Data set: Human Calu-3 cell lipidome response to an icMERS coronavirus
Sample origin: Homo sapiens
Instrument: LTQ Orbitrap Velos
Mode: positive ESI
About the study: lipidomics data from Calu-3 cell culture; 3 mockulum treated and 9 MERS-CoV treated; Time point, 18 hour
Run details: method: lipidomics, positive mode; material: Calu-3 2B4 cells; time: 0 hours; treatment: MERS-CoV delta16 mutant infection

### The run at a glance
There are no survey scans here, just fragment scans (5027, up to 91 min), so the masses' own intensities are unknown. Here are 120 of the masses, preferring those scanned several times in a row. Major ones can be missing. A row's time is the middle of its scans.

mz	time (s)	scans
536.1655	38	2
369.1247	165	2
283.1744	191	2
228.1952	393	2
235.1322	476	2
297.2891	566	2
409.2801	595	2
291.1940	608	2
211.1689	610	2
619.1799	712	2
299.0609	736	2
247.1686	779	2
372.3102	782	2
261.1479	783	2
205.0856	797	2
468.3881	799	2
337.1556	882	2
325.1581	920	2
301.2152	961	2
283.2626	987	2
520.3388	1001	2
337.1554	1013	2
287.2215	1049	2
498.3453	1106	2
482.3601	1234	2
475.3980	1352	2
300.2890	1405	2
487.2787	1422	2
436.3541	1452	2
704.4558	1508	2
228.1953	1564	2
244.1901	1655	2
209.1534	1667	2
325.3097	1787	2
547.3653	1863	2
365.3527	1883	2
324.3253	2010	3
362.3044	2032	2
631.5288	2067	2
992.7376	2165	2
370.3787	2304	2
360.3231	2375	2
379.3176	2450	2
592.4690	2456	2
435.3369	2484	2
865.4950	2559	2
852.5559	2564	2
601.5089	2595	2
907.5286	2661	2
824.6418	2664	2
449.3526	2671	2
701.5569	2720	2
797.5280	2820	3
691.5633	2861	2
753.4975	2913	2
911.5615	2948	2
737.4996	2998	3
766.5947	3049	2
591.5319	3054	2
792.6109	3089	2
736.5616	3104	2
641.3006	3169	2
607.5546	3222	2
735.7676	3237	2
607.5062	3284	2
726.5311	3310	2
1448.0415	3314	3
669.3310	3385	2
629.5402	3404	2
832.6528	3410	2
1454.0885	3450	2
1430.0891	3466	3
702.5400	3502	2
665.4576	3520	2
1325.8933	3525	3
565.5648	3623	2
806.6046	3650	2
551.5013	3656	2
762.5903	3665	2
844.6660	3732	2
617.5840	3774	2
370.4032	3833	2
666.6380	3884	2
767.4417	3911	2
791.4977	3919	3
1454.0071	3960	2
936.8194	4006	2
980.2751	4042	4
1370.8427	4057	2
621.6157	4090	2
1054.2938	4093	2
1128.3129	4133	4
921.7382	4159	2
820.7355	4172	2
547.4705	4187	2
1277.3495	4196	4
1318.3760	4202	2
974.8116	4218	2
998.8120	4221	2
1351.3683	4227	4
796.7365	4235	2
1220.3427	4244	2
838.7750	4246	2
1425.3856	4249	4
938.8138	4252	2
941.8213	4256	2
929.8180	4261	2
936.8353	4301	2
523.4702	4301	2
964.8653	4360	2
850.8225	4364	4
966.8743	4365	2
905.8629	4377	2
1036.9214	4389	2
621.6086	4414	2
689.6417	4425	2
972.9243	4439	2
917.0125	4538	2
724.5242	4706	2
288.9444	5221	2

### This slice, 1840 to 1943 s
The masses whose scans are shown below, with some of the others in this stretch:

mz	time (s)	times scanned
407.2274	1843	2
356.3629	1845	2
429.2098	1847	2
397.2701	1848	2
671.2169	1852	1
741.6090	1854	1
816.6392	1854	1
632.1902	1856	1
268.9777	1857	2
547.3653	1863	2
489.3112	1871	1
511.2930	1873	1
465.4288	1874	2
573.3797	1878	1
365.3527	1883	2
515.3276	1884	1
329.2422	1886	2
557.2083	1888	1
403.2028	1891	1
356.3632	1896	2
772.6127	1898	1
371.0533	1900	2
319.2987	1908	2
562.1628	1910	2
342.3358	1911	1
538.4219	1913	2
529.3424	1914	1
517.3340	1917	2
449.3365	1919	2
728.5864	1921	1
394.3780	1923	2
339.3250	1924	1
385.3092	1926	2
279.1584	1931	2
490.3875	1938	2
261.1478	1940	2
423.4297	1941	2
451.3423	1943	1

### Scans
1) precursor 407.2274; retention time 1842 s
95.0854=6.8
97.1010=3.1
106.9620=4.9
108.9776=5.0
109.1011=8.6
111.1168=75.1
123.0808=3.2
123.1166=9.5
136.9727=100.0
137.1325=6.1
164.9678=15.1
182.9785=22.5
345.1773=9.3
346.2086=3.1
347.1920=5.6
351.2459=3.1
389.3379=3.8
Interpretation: C20H39O4S2+; most likely C20H38O4S2 as [M+H]+. No structure assigned.
Ranked candidates for C20H38O4S2 [M+H]+: CCCCC(CC)COC(=O)CSSCC(=O)OCC(CC)CCCC: 0.26; CC(C)CCCCCOC(=O)CSSCC(=O)OCCCCCC(C)C: 0.12; octyl 2-[(2-octoxy-2-oxoethyl)disulfanyl]acetate, CCCCCCCCOC(=O)CSSCC(=O)OCCCCCCCC: 0.06; not listed: 0.56
Peak formulas, by exact mass: 182.9785: C4H7O4S2+; 164.9678: C4H5O3S2+; 137.1325: C10H17+; 136.9727: C3H5O2S2+; 123.1166: C9H15+; 111.1168: C8H15+; 109.1011: C8H13+; 108.9776: C2H5OS2+; 106.9620: C2H3OS2+; 95.0854: C7H11+

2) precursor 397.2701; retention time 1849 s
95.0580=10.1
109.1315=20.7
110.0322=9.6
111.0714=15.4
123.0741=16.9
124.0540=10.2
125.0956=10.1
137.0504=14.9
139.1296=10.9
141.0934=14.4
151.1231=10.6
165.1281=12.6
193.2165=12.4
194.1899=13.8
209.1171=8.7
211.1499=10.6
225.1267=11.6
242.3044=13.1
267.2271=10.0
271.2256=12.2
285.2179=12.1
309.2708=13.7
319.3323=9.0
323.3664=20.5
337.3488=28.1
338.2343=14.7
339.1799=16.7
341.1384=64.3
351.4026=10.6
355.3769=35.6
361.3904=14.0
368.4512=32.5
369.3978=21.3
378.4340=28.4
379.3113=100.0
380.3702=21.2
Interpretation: By mass alone: 165.1281 C11H17O+, 151.1231 C9H15N2+.

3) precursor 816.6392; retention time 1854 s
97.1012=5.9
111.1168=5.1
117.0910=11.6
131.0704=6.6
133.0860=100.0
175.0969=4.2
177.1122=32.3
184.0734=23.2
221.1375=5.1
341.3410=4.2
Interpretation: C42H90NO13+; most likely C42H86O13 as [M+NH4]+. No structure assigned. Likely class: Organooxygen compounds.
Ranked candidates for C42H86O13 [M+NH4]+: CCCCCCCCCCCCCCCCCCOCCOCCOCCOCCOCCOCCOCCOCCOCCOCCOCCOCCO: 0.49; not listed: 0.51
Peak formulas, by exact mass: 341.3410: C22H45O2+; 221.1375: C10H21O5+; 177.1122: C8H17O4+; 175.0969: C8H15O4+; 133.0860: C6H13O3+; 131.0704: C6H11O3+; 117.0910: C6H13O2+; 111.1168: C8H15+; 97.1012: C7H13+

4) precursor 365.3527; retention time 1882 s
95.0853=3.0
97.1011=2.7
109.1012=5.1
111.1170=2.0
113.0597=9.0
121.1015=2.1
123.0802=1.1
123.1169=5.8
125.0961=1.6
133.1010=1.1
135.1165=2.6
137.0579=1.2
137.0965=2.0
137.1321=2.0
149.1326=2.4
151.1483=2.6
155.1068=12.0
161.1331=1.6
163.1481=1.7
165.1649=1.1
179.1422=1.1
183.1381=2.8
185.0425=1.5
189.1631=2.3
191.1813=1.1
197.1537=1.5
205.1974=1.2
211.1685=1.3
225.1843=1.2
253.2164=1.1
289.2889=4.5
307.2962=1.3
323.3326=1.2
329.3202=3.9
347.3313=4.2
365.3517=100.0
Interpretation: By mass alone: 163.1481 C12H19+, 161.1331 C12H17+, 155.1068 C9H15O2+, 151.1483 C11H19+, 149.1326 C11H17+, 137.1321 C10H17+, 137.0965 C9H13O+, 135.1165 C10H15+, 133.1010 C10H13+, 125.0961 C8H13O+, 123.1169 C9H15+, 121.1015 C9H13+, 113.0597 C6H9O2+, 111.1170 C8H15+, 109.1012 C8H13+, 97.1011 C7H13+, 95.0853 C7H11+.

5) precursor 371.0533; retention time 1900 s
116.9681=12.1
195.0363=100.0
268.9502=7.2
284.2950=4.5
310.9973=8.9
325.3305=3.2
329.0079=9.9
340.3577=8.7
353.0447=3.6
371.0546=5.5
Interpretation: Reads as metal adduct ion. This scan alone may not settle the call.

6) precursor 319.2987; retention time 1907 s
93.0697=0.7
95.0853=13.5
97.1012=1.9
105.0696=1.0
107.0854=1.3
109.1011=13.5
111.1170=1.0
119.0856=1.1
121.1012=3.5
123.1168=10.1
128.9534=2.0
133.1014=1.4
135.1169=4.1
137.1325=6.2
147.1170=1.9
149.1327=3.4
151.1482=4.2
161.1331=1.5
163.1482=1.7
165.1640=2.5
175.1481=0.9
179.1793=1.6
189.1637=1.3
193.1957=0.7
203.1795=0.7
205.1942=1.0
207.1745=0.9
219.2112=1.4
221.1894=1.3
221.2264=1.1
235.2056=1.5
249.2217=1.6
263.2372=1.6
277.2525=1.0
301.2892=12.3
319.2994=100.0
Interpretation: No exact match. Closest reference: FA 18:2 ([M+H-H2O]+ 263.2369), shifted by +56.0626 (+C4H8). That gives C22H39O+. Likely change: C4H8 more (longer chain). The formula is firmer than the structure.
Peak formulas, by exact mass: 319.2994: precursor; 301.2892: C22H37+ (H2O lost); 263.2372: C18H31O+ (C4H8 lost); 235.2056: C16H27O+ (C6H12 lost); 221.2264: C16H29+ (C6H10O lost); 219.2112: C16H27+; 207.1745: C14H23O+; 205.1942: C15H25+; 203.1795: C15H23+; 193.1957: C14H25+; 189.1637: C14H21+; 179.1793: C13H23+; 175.1481: C13H19+; 165.1640: C12H21+; 163.1482: C12H19+; 161.1331: C12H17+; 151.1482: C11H19+; 149.1327: C11H17+; 147.1170: C11H15+; 137.1325: C10H17+; 135.1169: C10H15+; 133.1014: C10H13+; 123.1168: C9H15+; 121.1012: C9H13+; 119.0856: C9H11+; 111.1170: C8H15+; 109.1011: C8H13+; 107.0854: C8H11+; 105.0696: C8H9+; 97.1012: C7H13+; 95.0853: C7H11+; 93.0697: C7H9+

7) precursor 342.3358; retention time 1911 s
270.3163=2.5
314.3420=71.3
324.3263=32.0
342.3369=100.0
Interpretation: C21H44NO2+; most likely C21H43NO2 as [M+H]+. No structure assigned.
Peak formulas, by exact mass: 342.3369: precursor; 324.3263: C21H42NO+ (H2O lost); 314.3420: C20H44NO+ (CO lost)

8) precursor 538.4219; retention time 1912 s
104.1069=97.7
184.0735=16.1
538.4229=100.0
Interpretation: Composition C28H61NO6P+; not identified further.
Peak formulas, by exact mass: 538.4229: precursor; 184.0735: C5H15NO4P+; 104.1069: C5H14NO+

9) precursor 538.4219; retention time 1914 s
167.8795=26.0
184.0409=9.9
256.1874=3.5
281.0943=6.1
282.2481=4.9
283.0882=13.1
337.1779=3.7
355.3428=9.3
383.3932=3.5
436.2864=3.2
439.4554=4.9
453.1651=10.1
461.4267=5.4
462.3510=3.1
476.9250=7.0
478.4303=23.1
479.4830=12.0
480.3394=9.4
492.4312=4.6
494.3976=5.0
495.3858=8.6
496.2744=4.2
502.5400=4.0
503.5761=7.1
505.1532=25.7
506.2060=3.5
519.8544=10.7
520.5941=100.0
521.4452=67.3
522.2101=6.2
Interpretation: Composition C28H61NO6P+; not identified further. This scan alone may not settle the call.

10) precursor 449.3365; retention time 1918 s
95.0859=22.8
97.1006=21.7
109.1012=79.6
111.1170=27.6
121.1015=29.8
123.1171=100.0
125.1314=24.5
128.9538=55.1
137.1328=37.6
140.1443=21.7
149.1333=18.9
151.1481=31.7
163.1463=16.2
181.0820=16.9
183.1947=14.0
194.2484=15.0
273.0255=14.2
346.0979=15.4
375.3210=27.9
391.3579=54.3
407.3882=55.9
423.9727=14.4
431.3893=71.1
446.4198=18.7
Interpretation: Ion formula probably C26H45N2O4+. This scan alone may not settle the call.

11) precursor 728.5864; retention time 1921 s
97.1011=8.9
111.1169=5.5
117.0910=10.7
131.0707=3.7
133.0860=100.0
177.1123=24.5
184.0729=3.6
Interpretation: Tentatively CCCCCCCCCCCCCCCCCCOCCOCCOCCOCCOCCOCCOCCOCCOCCOCCO or a related isomer (C38H78O11, [M+NH4]+).
Peak formulas, by exact mass: 117.0910: C6H13O2+; 111.1169: C8H15+; 97.1011: C7H13+

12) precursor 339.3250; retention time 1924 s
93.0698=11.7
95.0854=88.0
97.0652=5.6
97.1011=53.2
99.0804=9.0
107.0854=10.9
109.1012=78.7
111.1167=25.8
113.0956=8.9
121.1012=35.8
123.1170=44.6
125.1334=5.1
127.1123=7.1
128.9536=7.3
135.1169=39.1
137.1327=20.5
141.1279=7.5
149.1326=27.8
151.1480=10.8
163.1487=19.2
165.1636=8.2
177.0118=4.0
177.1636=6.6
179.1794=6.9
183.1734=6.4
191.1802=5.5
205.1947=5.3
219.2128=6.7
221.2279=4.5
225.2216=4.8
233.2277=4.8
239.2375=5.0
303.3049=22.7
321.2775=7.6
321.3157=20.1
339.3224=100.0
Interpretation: Tentative: FA 22:1 (C22H42O2, [M+H]+).
Peak formulas, by exact mass: 339.3224: precursor; 321.3157: C22H41O+ (H2O lost); 303.3049: C22H39+ (2 H2O lost); 179.1794: C13H23+; 177.1636: C13H21+; 165.1636: C12H21+; 163.1487: C12H19+; 151.1480: C11H19+; 149.1326: C11H17+; 141.1279: C9H17O+; 137.1327: C10H17+; 135.1169: C10H15+; 127.1123: C8H15O+; 125.1334: C9H17+; 123.1170: C9H15+; 121.1012: C9H13+; 113.0956: C7H13O+; 111.1167: C8H15+; 109.1012: C8H13+; 107.0854: C8H11+; 99.0804: C6H11O+; 97.1011: C7H13+; 97.0652: C6H9O+; 95.0854: C7H11+; 93.0698: C7H9+

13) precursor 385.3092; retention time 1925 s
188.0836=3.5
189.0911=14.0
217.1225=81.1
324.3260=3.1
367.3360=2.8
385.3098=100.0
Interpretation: Ion formula probably C26H41O2+. This spectrum alone may not be enough to confirm it.
Peak formulas, by exact mass: 385.3098: precursor; 217.1225: C14H17O2+; 189.0911: C12H13O2+

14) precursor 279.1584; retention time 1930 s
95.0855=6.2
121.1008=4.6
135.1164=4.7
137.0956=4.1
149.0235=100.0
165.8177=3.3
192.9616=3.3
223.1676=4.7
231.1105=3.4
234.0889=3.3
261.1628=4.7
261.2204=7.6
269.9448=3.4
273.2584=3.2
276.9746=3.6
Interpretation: C16H23O4+; most likely C16H22O4 as [M+H]+. No structure assigned.
Ranked candidates for C16H22O4 [M+H]+: Dibutyl phthalate, CCCCOC(=O)c1ccccc1C(=O)OCCCC: 0.09; Diisobutyl phthalate, CC(C)COC(=O)c1ccccc1C(=O)OCC(C)C: 0.05; Octyl hydrogen phthalate, CCCCCCCCOC(=O)c1ccccc1C(=O)O: 0.05; not listed: 0.81
Peak formulas, by exact mass: 149.0235: C8H5O3+; 137.0956: C9H13O+; 135.1164: C10H15+; 121.1008: C9H13+; 95.0855: C7H11+

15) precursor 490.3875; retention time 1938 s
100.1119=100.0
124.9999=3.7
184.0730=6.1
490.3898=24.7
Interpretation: Ion formula probably C30H52NO4+. This scan alone may not settle the call.

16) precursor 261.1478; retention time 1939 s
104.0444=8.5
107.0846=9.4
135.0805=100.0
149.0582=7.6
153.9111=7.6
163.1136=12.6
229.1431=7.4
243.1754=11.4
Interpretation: Ion formula probably C16H21O3+. This scan alone may not settle the call.
Peak formulas, by exact mass: 135.0805: C9H11O+

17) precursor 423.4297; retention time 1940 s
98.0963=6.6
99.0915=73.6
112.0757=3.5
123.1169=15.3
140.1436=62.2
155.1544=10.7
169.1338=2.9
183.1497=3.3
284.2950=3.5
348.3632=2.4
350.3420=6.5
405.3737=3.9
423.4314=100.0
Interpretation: Tentatively N-(2,2,6,6-tetramethylpiperidin-4-yl)octadecanamide, CCCCCCCCCCCCCCCCCC(=O)NC1CC(C)(C)NC(C)(C)C1 or a related isomer (C27H54N2O, [M+H]+).
Peak formulas, by exact mass: 423.4314: precursor; 350.3420: C23H44NO+ (C4H11N lost); 284.2950: C18H38NO+; 183.1497: C10H19N2O+; 169.1338: C9H17N2O+; 155.1544: C9H19N2+; 140.1436: C9H18N+; 123.1169: C9H15+; 112.0757: C6H10NO+; 99.0915: C5H11N2+; 98.0963: C6H12N+

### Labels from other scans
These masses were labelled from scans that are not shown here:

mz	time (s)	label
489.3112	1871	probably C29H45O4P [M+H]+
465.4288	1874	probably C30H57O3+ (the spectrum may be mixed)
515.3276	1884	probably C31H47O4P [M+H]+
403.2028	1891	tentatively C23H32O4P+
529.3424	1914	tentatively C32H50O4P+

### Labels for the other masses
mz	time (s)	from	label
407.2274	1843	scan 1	probably C20H38O4S2 [M+H]+
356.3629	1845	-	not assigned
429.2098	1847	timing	probably [M+Na]+ of the molecule that gives 407.2274 (C20H38O4S2)
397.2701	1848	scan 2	not assigned
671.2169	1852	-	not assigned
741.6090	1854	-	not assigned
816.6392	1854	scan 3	probably C42H86O13 [M+NH4]+
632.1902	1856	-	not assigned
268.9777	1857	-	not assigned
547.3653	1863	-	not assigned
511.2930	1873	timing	probably [M+Na]+ of the molecule that gives 489.3112 (C29H45O4P)
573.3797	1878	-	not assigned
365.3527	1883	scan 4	not assigned
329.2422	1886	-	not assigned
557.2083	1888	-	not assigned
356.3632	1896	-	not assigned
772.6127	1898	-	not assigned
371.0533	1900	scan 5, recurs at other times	probably a metal adduct ion (perhaps background, or a peak's tail)
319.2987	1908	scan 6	C22H39O+
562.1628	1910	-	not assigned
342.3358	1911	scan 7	probably C21H43NO2 [M+H]+
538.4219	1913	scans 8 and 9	C28H61NO6P+
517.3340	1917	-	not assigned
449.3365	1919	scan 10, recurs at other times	tentatively C26H45N2O4+ (perhaps background, or a peak's tail)
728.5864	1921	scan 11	tentatively CCCCCCCCCCCCCCCCCCOCCOCCOCCOCCOCCOCCOCCOCCOCCOCCO or an isomer, C38H78O11 [M+NH4]+, usually a lab contaminant
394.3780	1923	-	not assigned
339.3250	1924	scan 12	tentatively FA 22:1 or an isomer, C22H42O2 [M+H]+
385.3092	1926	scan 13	tentatively C26H41O2+
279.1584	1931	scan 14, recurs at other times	probably C16H22O4 [M+H]+ (perhaps background, or a peak's tail)
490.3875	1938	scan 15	tentatively C30H52NO4+
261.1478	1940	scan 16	tentatively C16H21O3+
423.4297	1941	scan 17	tentatively N-(2,2,6,6-tetramethylpiperidin-4-yl)octadecanamide or an isomer, C27H54N2O [M+H]+, usually a lab contaminant
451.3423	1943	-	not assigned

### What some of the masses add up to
- At 1843 s, 2 masses probably come from one molecule, C20H38O4S2: 407.2274 [M+H]+ and 429.2098 [M+Na]+.
- At 1871 s, 2 masses probably come from one molecule, C29H45O4P: 489.3112 [M+H]+ and 511.2930 [M+Na]+.